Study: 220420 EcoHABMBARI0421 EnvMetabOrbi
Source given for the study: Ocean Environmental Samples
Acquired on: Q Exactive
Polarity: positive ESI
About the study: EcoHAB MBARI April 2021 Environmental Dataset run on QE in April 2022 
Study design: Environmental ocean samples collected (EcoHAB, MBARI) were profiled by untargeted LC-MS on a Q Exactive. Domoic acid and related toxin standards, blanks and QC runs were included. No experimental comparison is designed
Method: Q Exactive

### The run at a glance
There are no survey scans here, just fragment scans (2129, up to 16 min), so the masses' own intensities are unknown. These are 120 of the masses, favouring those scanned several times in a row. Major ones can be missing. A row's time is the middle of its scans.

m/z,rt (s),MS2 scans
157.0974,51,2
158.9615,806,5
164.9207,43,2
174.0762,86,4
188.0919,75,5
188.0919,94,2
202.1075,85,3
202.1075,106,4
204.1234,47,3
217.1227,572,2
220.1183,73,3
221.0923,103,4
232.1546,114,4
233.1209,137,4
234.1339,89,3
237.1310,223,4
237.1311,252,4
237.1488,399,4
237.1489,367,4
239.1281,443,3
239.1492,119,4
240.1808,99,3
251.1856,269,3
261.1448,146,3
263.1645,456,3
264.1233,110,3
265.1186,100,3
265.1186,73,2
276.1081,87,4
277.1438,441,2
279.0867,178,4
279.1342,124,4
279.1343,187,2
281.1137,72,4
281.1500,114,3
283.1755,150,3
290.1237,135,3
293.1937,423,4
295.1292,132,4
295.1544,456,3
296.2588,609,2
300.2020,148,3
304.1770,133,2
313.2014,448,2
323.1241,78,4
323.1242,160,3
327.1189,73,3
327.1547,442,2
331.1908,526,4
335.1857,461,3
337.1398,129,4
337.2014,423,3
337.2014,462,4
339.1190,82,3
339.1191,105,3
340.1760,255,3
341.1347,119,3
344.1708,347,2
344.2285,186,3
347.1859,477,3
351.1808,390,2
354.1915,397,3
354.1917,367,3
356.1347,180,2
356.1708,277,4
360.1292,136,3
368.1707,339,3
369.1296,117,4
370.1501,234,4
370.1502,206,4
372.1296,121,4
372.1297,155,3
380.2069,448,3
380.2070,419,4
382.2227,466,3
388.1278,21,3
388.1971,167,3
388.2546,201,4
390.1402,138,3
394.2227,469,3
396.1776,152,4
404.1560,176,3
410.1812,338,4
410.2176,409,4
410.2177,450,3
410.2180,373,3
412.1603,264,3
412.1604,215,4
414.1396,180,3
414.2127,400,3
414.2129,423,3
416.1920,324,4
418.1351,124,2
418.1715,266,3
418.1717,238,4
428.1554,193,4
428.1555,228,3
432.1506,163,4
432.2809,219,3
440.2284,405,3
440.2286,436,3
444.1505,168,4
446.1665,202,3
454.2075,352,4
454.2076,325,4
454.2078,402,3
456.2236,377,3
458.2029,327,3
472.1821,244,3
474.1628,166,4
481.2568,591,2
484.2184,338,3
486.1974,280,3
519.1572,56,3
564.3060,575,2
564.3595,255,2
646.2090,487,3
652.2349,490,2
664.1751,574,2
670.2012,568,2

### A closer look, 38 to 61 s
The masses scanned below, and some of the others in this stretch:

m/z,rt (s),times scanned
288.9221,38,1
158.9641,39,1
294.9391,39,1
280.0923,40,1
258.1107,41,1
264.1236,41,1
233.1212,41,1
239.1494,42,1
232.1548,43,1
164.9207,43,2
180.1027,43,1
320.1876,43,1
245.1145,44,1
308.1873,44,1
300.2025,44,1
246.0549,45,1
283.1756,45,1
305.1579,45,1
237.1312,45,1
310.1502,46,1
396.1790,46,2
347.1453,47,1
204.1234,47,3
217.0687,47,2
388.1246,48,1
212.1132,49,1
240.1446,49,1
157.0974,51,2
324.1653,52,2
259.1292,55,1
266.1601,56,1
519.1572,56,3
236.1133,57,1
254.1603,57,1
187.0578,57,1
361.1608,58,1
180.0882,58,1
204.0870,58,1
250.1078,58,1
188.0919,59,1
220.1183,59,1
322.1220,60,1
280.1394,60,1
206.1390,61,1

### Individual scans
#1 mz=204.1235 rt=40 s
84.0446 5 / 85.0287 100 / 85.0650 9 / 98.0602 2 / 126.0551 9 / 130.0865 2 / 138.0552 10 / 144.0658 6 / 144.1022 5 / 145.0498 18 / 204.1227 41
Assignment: Composition C9H18NO4+; not identified further. Class: Fatty Acyls.
Fragment ions: 84.0446: C4H6NO+ | 85.0287: C4H5O2+ | 85.0650: C5H9O+ | 126.0551: C6H8NO2+ | 138.0552: C7H8NO2+ | 144.0658: C6H10NO3+ loss of C3H8O | 144.1022: C7H14NO2+ loss of C2H4O2 | 145.0498: C6H9O4+ loss of C3H9N | 204.1227: C9H18NO4+ precursor

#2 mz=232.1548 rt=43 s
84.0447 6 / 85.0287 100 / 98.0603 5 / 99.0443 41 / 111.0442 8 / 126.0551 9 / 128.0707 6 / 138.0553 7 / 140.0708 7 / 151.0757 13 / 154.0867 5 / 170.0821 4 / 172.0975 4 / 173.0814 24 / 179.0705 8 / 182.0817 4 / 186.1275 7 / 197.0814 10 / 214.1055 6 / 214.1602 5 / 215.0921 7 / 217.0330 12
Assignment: Tentative composition C11H22NO4+.
Fragment ions: 84.0447: C4H6NO+ | 85.0287: C4H5O2+ | 98.0603: C5H8NO+ | 99.0443: C5H7O2+ | 111.0442: C6H7O2+ | 126.0551: C6H8NO2+ | 128.0707: C6H10NO2+ | 151.0757: C9H11O2+ | 154.0867: C8H12NO2+ | 170.0821: C8H12NO3+ | 172.0975: C8H14NO3+ loss of C3H8O | 173.0814: C8H13O4+ loss of C3H9N

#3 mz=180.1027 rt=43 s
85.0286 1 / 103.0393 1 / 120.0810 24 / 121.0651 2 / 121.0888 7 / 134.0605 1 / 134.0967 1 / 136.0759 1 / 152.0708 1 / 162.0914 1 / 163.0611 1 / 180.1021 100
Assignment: Likely formula C10H13NO2 ([M+H]+, ion C10H14NO2+). Class: Pyridines and derivatives.
Fragment ions: 120.0810: C8H10N+ loss of C2H4O2 | 121.0651: C8H9O+ loss of C2H5NO | 121.0888: C8H11N+• | 162.0914: C10H12NO+ loss of H2O | 180.1021: C10H14NO2+ precursor

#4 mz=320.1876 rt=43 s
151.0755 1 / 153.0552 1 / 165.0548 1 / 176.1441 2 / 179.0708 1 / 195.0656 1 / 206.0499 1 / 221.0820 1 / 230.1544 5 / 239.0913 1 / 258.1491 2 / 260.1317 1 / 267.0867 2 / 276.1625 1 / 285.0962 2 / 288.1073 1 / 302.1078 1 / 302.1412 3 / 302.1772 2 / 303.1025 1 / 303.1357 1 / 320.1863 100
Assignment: Losses from the precursor: H2O to 302.1772. Fragments with one fitting formula: 153.0552 C8H9O3+, 151.0755 C9H11O2+.

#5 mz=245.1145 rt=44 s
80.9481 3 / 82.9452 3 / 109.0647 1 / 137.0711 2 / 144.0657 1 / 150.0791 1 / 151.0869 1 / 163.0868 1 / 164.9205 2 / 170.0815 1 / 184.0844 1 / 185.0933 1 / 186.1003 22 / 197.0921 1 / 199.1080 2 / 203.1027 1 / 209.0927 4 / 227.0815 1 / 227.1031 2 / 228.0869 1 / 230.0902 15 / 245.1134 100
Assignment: Likely Palythine, COC1=C(NCC(=O)O)CC(O)(CO)CC1=N (C10H16N2O5, [M+H]+). Class: Carboxylic acids and derivatives.
Fragment ions: 137.0711: C7H9N2O+ | 144.0657: C6H10NO3+ | 170.0815: C8H12NO3+ (*C1=C(OC)C(=N)CC(O)(CO)C1) | 185.0933: C8H13N2O3+ (*NC1=C(OC)C(=N)CC(O)(CO)C1) | 197.0921: C9H13N2O3+ loss of CH4O2 | 199.1080: C9H15N2O3+ loss of CH2O2 | 203.1027: C8H15N2O4+ loss of C2H2O | 209.0927: C10H13N2O3+ loss of 2 H2O | 227.1031: C10H15N2O4+ loss of H2O | 230.0902: C9H14N2O5+• | 245.1134: C10H17N2O5+ precursor
Ranked candidates for C10H16N2O5 [M+H]+: Palythine, COC1=C(NCC(=O)O)CC(O)(CO)CC1=N: 0.77 | other: 0.23

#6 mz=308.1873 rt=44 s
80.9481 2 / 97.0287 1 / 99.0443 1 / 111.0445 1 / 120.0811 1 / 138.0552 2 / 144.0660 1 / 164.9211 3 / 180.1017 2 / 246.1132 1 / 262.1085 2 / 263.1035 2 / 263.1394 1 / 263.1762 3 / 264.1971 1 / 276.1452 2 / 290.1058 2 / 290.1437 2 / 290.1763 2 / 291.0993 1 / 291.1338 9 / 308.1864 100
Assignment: Losses from the precursor: H2O to 290.1763, CO2 to 264.1971. Fragments with one fitting formula: 144.0660 C6H10NO3+, 138.0552 C7H8NO2+, 120.0811 C8H10N+, 111.0445 C6H7O2+, 99.0443 C5H7O2+, 97.0287 C5H5O2+.

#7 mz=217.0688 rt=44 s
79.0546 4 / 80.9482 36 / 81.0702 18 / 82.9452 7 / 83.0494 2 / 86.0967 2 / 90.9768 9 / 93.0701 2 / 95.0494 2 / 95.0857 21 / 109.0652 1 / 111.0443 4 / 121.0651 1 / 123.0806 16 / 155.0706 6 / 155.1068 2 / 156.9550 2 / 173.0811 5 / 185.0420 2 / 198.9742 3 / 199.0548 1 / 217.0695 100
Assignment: Tentative composition C7H14NaO6+.

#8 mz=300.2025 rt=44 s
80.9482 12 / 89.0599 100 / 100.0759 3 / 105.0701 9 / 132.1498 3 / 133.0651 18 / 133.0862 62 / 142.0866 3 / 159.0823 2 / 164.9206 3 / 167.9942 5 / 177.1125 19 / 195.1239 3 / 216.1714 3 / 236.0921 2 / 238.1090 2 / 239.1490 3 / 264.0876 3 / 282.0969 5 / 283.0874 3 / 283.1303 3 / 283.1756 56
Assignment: Best structure, with high confidence: Hexaethylene glycol, OCCOCCOCCOCCOCCOCCO (C12H26O7, [M+NH4]+). Class: Organooxygen compounds.
Fragment ions: 89.0599: C4H9O2+ (*CCOCCO) | 105.0701: C8H9+ | 133.0651: C9H9O+ | 133.0862: C6H13O3+ (*CCOCCOCCO) | 283.1756: C12H27O7+ loss of NH3
Ranked candidates for C12H26O7 [M+NH4]+: Hexaethylene glycol, OCCOCCOCCOCCOCCOCCO: 0.91 | other: 0.09

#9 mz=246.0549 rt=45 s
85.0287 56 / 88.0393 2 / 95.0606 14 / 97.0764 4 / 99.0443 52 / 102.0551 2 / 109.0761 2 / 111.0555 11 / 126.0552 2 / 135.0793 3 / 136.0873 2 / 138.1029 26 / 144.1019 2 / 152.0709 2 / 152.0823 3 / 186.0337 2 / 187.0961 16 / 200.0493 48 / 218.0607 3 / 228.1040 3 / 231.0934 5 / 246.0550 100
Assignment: Tentative composition C8H12N3O4S+.
Fragment ions: 85.0287: C4H5O2+ | 95.0606: C5H7N2+ | 97.0764: C5H9N2+ | 99.0443: C5H7O2+ | 111.0555: C5H7N2O+ | 138.1029: C7H12N3+ | 152.0823: C7H10N3O+ loss of CH2O3S | 200.0493: C7H10N3O2S+ loss of CH2O2 | 218.0607: C7H12N3O3S+ loss of CO | 246.0550: C8H12N3O4S+ precursor

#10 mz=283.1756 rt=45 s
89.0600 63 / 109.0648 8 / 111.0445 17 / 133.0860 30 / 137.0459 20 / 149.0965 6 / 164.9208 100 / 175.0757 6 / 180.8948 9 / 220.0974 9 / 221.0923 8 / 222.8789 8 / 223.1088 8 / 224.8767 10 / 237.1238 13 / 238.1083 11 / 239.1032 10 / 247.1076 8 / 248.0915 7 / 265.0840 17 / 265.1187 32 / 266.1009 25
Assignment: Appears at about the same time as scan 8, and together they fit one molecule, C12H26O7, as [M+NH4]+ there and [M+H]+ here. Without that clue: Fragments with one fitting formula: 137.0459 C5H5N4O+, 133.0860 C6H13O3+, 89.0600 C4H9O2+. Often a marker: 133.0860 (polyethylene glycol unit), 89.0600 (polyethylene glycol unit); isomers are possible.

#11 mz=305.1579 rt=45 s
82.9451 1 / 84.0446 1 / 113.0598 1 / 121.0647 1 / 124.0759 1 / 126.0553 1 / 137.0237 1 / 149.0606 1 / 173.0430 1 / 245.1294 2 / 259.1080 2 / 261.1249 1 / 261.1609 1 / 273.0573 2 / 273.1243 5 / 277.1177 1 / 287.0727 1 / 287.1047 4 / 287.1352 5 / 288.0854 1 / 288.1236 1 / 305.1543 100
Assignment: Comes out with scan 8, and the two masses fit one molecule, C12H26O7, as [M+NH4]+ there and [M+Na]+ here. From this scan alone: Fragments with one fitting formula: 126.0553 C6H8NO2+, 124.0759 C7H10NO+, 121.0647 C8H9O+, 113.0598 C6H9O2+, 84.0446 C4H6NO+. Often a marker: 84.0446 (glutamate or glutamine fragment); isomers are possible.

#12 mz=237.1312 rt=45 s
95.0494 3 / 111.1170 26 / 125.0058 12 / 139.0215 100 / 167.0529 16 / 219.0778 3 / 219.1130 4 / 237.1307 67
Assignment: Tentative composition C14H21OS+.
Fragment ions: 111.1170: C8H15+ | 125.0058: C6H5OS+ | 139.0215: C7H7OS+ loss of C7H14 | 167.0529: C9H11OS+ loss of C5H10 | 237.1307: C14H21OS+ precursor

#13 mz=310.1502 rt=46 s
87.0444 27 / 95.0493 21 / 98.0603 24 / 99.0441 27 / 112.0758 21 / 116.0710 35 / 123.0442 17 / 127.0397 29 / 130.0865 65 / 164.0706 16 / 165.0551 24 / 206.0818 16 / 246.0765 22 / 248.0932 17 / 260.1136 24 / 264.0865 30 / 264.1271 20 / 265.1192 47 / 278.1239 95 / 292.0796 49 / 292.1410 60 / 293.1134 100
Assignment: Likely formula C12H23NO8 ([M+H]+, ion C12H24NO8+).
Fragment ions: 87.0444: C4H7O2+ | 95.0493: C6H7O+ | 98.0603: C5H8NO+ | 99.0441: C5H7O2+ | 112.0758: C6H10NO+ | 116.0710: C5H10NO2+ | 123.0442: C7H7O2+ | 127.0397: C6H7O3+ | 130.0865: C6H12NO2+ | 164.0706: C9H10NO2+ | 165.0551: C9H9O3+ | 206.0818: C11H12NO3+ | 260.1136: C11H18NO6+ | 278.1239: C11H20NO7+ loss of CH4O

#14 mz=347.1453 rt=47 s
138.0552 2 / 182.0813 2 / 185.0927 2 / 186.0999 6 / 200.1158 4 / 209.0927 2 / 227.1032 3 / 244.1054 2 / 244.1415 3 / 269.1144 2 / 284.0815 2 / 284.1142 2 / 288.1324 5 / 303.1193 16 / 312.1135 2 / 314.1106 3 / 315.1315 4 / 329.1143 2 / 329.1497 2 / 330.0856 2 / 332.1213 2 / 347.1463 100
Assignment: Tentatively Porphyra-334, COC1=C(NC(C(=O)O)C(C)O)CC(O)(CO)CC1=NCC(=O)O or a related isomer (C14H22N2O8, [M+H]+). Class: Carboxylic acids and derivatives.
Fragment ions: 138.0552: C7H8NO2+ | 182.0813: C9H12NO3+ | 185.0927: C8H13N2O3+ | 209.0927: C10H13N2O3+ | 227.1032: C10H15N2O4+ | 244.1054: C10H16N2O5+• | 269.1144: C12H17N2O5+ loss of C2H6O3 | 284.1142: C13H18NO6+ loss of CH5NO2 | 288.1324: C12H20N2O6+• | 303.1193: C12H19N2O7+ loss of C2H4O | 314.1106: C13H18N2O7+• | 332.1213: C13H20N2O8+• | 347.1463: C14H23N2O8+ precursor
Ranked candidates for C14H22N2O8 [M+H]+: Porphyra-334, COC1=C(NC(C(=O)O)C(C)O)CC(O)(CO)CC1=NCC(=O)O: 0.31 | other: 0.69

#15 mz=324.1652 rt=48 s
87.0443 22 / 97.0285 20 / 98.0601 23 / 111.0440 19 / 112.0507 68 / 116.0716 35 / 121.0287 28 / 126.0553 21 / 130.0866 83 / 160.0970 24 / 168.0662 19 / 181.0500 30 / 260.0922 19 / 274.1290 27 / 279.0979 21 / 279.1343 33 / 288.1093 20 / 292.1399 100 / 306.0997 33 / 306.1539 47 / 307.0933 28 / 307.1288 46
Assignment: Likely formula C13H25NO8 ([M+H]+, ion C13H26NO8+). A better scan would help confirm this.
Fragment ions: 87.0443: C4H7O2+ | 97.0285: C5H5O2+ | 98.0601: C5H8NO+ | 111.0440: C6H7O2+ | 116.0716: C5H10NO2+ | 121.0287: C7H5O2+ | 126.0553: C6H8NO2+ | 130.0866: C6H12NO2+ | 160.0970: C7H14NO3+ | 168.0662: C8H10NO3+ | 274.1290: C12H20NO6+ | 292.1399: C12H22NO7+ loss of CH4O

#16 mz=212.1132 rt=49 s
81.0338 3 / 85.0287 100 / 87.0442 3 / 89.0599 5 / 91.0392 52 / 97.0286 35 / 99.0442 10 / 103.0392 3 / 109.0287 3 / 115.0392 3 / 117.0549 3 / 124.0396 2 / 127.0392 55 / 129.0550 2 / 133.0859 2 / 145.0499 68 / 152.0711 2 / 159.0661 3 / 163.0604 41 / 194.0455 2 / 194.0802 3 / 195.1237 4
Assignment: Tentatively Methyl beta-galactoside, COC1OC(CO)C(O)C(O)C1O or a related isomer (C7H14O6, [M+NH4]+). Class: Organooxygen compounds.
Fragment ions: 85.0287: C4H5O2+ | 89.0599: C4H9O2+ | 91.0392: C3H7O3+ | 97.0286: C5H5O2+ | 99.0442: C5H7O2+ | 127.0392: C6H7O3+ | 145.0499: C6H9O4+ | 163.0604: C6H11O5+

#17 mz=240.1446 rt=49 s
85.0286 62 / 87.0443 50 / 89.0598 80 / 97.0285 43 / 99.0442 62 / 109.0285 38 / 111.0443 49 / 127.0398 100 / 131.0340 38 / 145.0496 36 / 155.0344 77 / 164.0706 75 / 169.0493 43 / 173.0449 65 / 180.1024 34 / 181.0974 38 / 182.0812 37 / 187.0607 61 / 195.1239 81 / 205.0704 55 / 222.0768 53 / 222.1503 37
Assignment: Tentative composition C9H22NO6+. This spectrum alone may not be enough to confirm it.
Fragment ions: 85.0286: C4H5O2+ | 87.0443: C4H7O2+ | 89.0598: C4H9O2+ | 97.0285: C5H5O2+ | 99.0442: C5H7O2+ | 109.0285: C6H5O2+ | 111.0443: C6H7O2+ | 127.0398: C6H7O3+ | 131.0340: C5H7O4+ | 145.0496: C6H9O4+ | 195.1239: C8H19O5+ loss of CH3NO

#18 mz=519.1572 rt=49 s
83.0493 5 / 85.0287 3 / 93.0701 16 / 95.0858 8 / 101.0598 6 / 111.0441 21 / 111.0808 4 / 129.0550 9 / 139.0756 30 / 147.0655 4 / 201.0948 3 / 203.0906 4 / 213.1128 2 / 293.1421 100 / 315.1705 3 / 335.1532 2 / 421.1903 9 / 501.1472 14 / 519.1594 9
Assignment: Formula only (level 4): C21H23FN8O5S, [M+H]+.
Fragment ions: 83.0493: C5H7O+ | 93.0701: C7H9+ | 95.0858: C7H11+ | 101.0598: C5H9O2+ | 111.0441: C6H7O2+ | 111.0808: C7H11O+ | 129.0550: C6H9O3+ | 421.1903: C21H22FN8O+ loss of H2O4S | 501.1472: C21H22FN8O4S+ loss of H2O | 519.1594: C21H24FN8O5S+ precursor

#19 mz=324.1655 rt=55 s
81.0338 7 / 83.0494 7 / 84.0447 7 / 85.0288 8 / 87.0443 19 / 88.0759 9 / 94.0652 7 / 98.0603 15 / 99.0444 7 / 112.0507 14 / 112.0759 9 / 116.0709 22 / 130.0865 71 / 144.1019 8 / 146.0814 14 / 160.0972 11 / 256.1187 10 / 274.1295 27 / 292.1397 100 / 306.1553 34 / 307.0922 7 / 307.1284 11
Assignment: Composition C13H26NO8+; not identified further. Class: Organooxygen compounds.
Fragment ions: 81.0338: C5H5O+ | 83.0494: C5H7O+ | 84.0447: C4H6NO+ | 85.0288: C4H5O2+ | 87.0443: C4H7O2+ | 88.0759: C4H10NO+ | 94.0652: C6H8N+ | 98.0603: C5H8NO+ | 99.0444: C5H7O2+ | 112.0759: C6H10NO+ | 116.0709: C5H10NO2+ | 130.0865: C6H12NO2+ | 144.1019: C7H14NO2+ | 146.0814: C6H12NO3+ | 160.0972: C7H14NO3+ | 256.1187: C12H18NO5+ | 274.1295: C12H20NO6+ | 292.1397: C12H22NO7+ loss of CH4O | 306.1553: C13H24NO7+ loss of H2O

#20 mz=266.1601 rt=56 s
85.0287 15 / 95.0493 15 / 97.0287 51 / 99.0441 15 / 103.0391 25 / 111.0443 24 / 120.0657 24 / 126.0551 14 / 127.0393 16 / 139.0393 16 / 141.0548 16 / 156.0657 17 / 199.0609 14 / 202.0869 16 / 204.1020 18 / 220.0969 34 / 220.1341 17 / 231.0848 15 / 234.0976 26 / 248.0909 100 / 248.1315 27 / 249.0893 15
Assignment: Tentative composition C11H24NO6+. A better scan would help confirm this.

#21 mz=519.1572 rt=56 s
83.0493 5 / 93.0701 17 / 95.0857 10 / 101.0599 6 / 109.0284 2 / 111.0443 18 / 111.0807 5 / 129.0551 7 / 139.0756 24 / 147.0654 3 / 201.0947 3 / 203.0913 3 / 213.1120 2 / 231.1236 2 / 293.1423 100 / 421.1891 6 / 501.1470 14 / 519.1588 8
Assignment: Candidate ion formulas, none certain: C26H28N2NaO6S+ 0.22. Losses from the precursor: H2O to 501.1470. Fragments with one fitting formula: 139.0756 C8H11O2+, 129.0551 C6H9O3+, 111.0443 C6H7O2+, 101.0599 C5H9O2+, 95.0857 C7H11+, 93.0701 C7H9+.

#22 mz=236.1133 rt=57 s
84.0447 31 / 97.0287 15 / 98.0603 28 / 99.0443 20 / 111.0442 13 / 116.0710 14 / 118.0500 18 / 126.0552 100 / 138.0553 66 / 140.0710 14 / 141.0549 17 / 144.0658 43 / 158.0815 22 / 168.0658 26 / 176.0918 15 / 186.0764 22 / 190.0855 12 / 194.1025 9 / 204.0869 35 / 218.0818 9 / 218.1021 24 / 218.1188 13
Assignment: [M+H]+ of C9H17NO6; probably Methyl 2-acetamido-2-deoxy-glucopyranoside, COC1OC(CO)C(O)C(O)C1NC(C)=O or a near isomer. Class: Organooxygen compounds.
Fragment ions: 84.0447: C4H6NO+ | 97.0287: C5H5O2+ | 98.0603: C5H8NO+ | 99.0443: C5H7O2+ | 111.0442: C6H7O2+ | 116.0710: C5H10NO2+ | 118.0500: C4H8NO3+ | 126.0552: C6H8NO2+ | 138.0553: C7H8NO2+ | 140.0710: C7H10NO2+ | 141.0549: C7H9O3+ | 144.0658: C6H10NO3+ loss of C3H8O3 | 158.0815: C7H12NO3+ loss of C2H6O3 | 168.0658: C8H10NO3+ | 176.0918: C7H14NO4+ loss of C2H4O2 | 186.0764: C8H12NO4+ | 194.1025: C7H16NO5+ loss of C2H2O | 204.0869: C8H14NO5+ loss of CH4O | 218.1021: C9H16NO5+ loss of H2O

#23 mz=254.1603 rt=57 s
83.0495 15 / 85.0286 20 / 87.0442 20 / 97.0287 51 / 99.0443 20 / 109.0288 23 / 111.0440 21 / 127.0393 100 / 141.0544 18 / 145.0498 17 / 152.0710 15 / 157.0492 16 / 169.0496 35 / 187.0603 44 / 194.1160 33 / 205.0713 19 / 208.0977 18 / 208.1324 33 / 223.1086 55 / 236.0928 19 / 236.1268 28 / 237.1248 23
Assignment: Tentative composition C10H24NO6+. This spectrum alone may not be enough to confirm it.
Fragment ions: 83.0495: C5H7O+ | 85.0286: C4H5O2+ | 87.0442: C4H7O2+ | 97.0287: C5H5O2+ | 99.0443: C5H7O2+ | 109.0288: C6H5O2+ | 111.0440: C6H7O2+ | 127.0393: C6H7O3+ | 141.0544: C7H9O3+ | 152.0710: C8H10NO2+
Ranked candidates for C10H20O6 [M+NH4]+: 2-[2-(2-methoxyethoxy)ethoxy]ethyl 2-methoxyacetate, COCCOCCOCCOC(=O)COC: 0.08 | methyl 2-[2-[2-(2-methoxyethoxy)ethoxy]ethoxy]acetate, COCCOCCOCCOCC(=O)OC: 0.07 | COCCOCCOCCOC(=O)C(C)O (in silico): 0.07 | other: 0.78

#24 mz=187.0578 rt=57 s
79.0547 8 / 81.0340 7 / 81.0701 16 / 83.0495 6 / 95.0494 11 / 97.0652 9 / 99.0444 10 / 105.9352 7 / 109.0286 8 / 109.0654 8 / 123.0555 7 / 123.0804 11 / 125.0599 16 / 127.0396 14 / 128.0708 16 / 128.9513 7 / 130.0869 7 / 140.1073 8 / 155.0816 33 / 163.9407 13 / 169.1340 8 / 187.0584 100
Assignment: Tentative composition C6H12NaO5+. A better scan would help confirm this.

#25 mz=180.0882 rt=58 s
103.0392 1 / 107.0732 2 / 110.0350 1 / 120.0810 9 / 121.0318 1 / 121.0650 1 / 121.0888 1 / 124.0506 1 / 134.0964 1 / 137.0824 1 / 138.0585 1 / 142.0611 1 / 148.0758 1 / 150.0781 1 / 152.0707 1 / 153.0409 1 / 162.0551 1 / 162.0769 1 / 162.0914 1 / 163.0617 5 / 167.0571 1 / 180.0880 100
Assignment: Likely formula C7H9N5O ([M+H]+, ion C7H10N5O+).

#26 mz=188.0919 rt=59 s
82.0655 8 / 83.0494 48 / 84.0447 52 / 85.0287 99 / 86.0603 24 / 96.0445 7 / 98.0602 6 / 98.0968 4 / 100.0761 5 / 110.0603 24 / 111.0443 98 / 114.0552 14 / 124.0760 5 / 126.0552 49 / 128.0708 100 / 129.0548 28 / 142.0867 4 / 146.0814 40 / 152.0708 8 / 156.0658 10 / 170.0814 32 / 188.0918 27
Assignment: Composition C8H14NO4+; not identified further. Class: Organooxygen compounds. May be an in-source fragment.
Fragment ions: 82.0655: C5H8N+ | 83.0494: C5H7O+ | 84.0447: C4H6NO+ | 85.0287: C4H5O2+ | 86.0603: C4H8NO+ | 96.0445: C5H6NO+ loss of C3H8O3 | 98.0602: C5H8NO+ loss of C3H6O3 | 98.0968: C6H12N+ loss of C2H2O4 | 100.0761: C5H10NO+ loss of C3H4O3 | 110.0603: C6H8NO+ loss of C2H6O3 | 111.0443: C6H7O2+ loss of C2H7NO2 | 114.0552: C5H8NO2+ loss of C3H6O2 | 124.0760: C7H10NO+ loss of CH2O2 + H2O | 126.0552: C6H8NO2+ loss of C2H6O2 | 128.0708: C6H10NO2+ loss of C2H4O2 | 129.0548: C6H9O3+ loss of C2H5NO | 142.0867: C7H12NO2+ loss of CH2O2 | 146.0814: C6H12NO3+ loss of C2H2O | 152.0708: C8H10NO2+ loss of 2 H2O | 156.0658: C7H10NO3+ loss of CH4O | 170.0814: C8H12NO3+ loss of H2O | 188.0918: C8H14NO4+ precursor

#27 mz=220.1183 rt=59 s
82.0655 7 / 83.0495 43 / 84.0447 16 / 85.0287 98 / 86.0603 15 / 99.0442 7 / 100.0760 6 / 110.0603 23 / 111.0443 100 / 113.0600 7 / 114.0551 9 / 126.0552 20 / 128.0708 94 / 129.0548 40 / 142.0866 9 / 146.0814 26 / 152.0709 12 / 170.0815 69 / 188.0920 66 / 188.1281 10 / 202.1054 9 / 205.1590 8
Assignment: Likely formula C9H17NO5 ([M+H]+, ion C9H18NO5+). Class: Organooxygen compounds.
Fragment ions: 82.0655: C5H8N+ | 83.0495: C5H7O+ | 84.0447: C4H6NO+ | 85.0287: C4H5O2+ | 86.0603: C4H8NO+ | 99.0442: C5H7O2+ | 100.0760: C5H10NO+ | 110.0603: C6H8NO+ | 111.0443: C6H7O2+ | 113.0600: C6H9O2+ | 114.0551: C5H8NO2+ | 126.0552: C6H8NO2+ | 128.0708: C6H10NO2+ loss of C3H8O3 | 129.0548: C6H9O3+ loss of C3H9NO2 | 142.0866: C7H12NO2+ loss of C2H6O3 | 146.0814: C6H12NO3+ loss of C3H6O2 | 152.0709: C8H10NO2+ | 170.0815: C8H12NO3+ | 188.0920: C8H14NO4+ loss of CH4O

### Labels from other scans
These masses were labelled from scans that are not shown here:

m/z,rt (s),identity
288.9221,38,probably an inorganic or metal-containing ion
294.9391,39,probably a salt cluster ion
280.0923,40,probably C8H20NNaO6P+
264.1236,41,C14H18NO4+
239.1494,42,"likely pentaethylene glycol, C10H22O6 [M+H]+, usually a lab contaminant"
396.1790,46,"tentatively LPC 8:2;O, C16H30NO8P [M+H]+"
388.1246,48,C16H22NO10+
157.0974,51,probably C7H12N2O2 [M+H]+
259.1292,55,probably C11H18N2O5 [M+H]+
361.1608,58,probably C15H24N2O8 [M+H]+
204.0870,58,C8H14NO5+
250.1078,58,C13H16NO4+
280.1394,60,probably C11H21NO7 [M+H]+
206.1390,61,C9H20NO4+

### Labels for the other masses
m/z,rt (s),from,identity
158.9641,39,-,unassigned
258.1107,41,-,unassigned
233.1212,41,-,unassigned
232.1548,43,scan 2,tentatively C11H22NO4+
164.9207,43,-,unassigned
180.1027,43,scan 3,probably C10H13NO2 [M+H]+
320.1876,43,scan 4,unassigned
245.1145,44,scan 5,"likely Palythine, C10H16N2O5 [M+H]+"
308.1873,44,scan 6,unassigned
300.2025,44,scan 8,"Hexaethylene glycol, C12H26O7 [M+NH4]+, usually a lab contaminant"
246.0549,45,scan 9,tentatively C8H12N3O4S+
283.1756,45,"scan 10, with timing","probably [M+H]+ of the molecule that gives 300.2025 (Hexaethylene glycol), usually a lab contaminant"
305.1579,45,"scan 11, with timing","probably [M+Na]+ of the molecule that gives 300.2025 (Hexaethylene glycol), usually a lab contaminant"
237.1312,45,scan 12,tentatively C14H21OS+
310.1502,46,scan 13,probably C12H23NO8 [M+H]+
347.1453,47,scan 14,"tentatively Porphyra-334 or an isomer, C14H22N2O8 [M+H]+"
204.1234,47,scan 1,C9H18NO4+
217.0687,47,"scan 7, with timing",probably [M+Na]+ of the molecule that gives 212.1132 (tentatively Methyl beta-galactoside or an isomer)
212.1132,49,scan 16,"tentatively Methyl beta-galactoside or an isomer, C7H14O6 [M+NH4]+"
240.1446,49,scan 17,tentatively C9H22NO6+
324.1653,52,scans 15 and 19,probably C13H25NO8 [M+H]+
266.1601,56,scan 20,tentatively C11H24NO6+
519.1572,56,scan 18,probably C21H23FN8O5S [M+H]+
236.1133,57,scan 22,"likely Methyl 2-acetamido-2-deoxy-glucopyranoside or an isomer, C9H17NO6 [M+H]+"
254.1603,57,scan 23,tentatively C10H24NO6+
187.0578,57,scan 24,tentatively C6H12NaO5+
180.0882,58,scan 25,probably C7H9N5O [M+H]+
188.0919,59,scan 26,C8H14NO4+
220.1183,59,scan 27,probably C9H17NO5 [M+H]+
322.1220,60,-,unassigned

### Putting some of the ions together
- At 44 s, 3 masses probably come from one molecule, Hexaethylene glycol (C12H26O7), usually a lab contaminant: 300.2025 [M+NH4]+, 283.1756 [M+H]+ and 305.1579 [M+Na]+.
- At 49 s, 2 masses probably come from one molecule, tentatively Methyl beta-galactoside or an isomer (C7H14O6): 212.1132 [M+NH4]+ and 217.0687 [M+Na]+.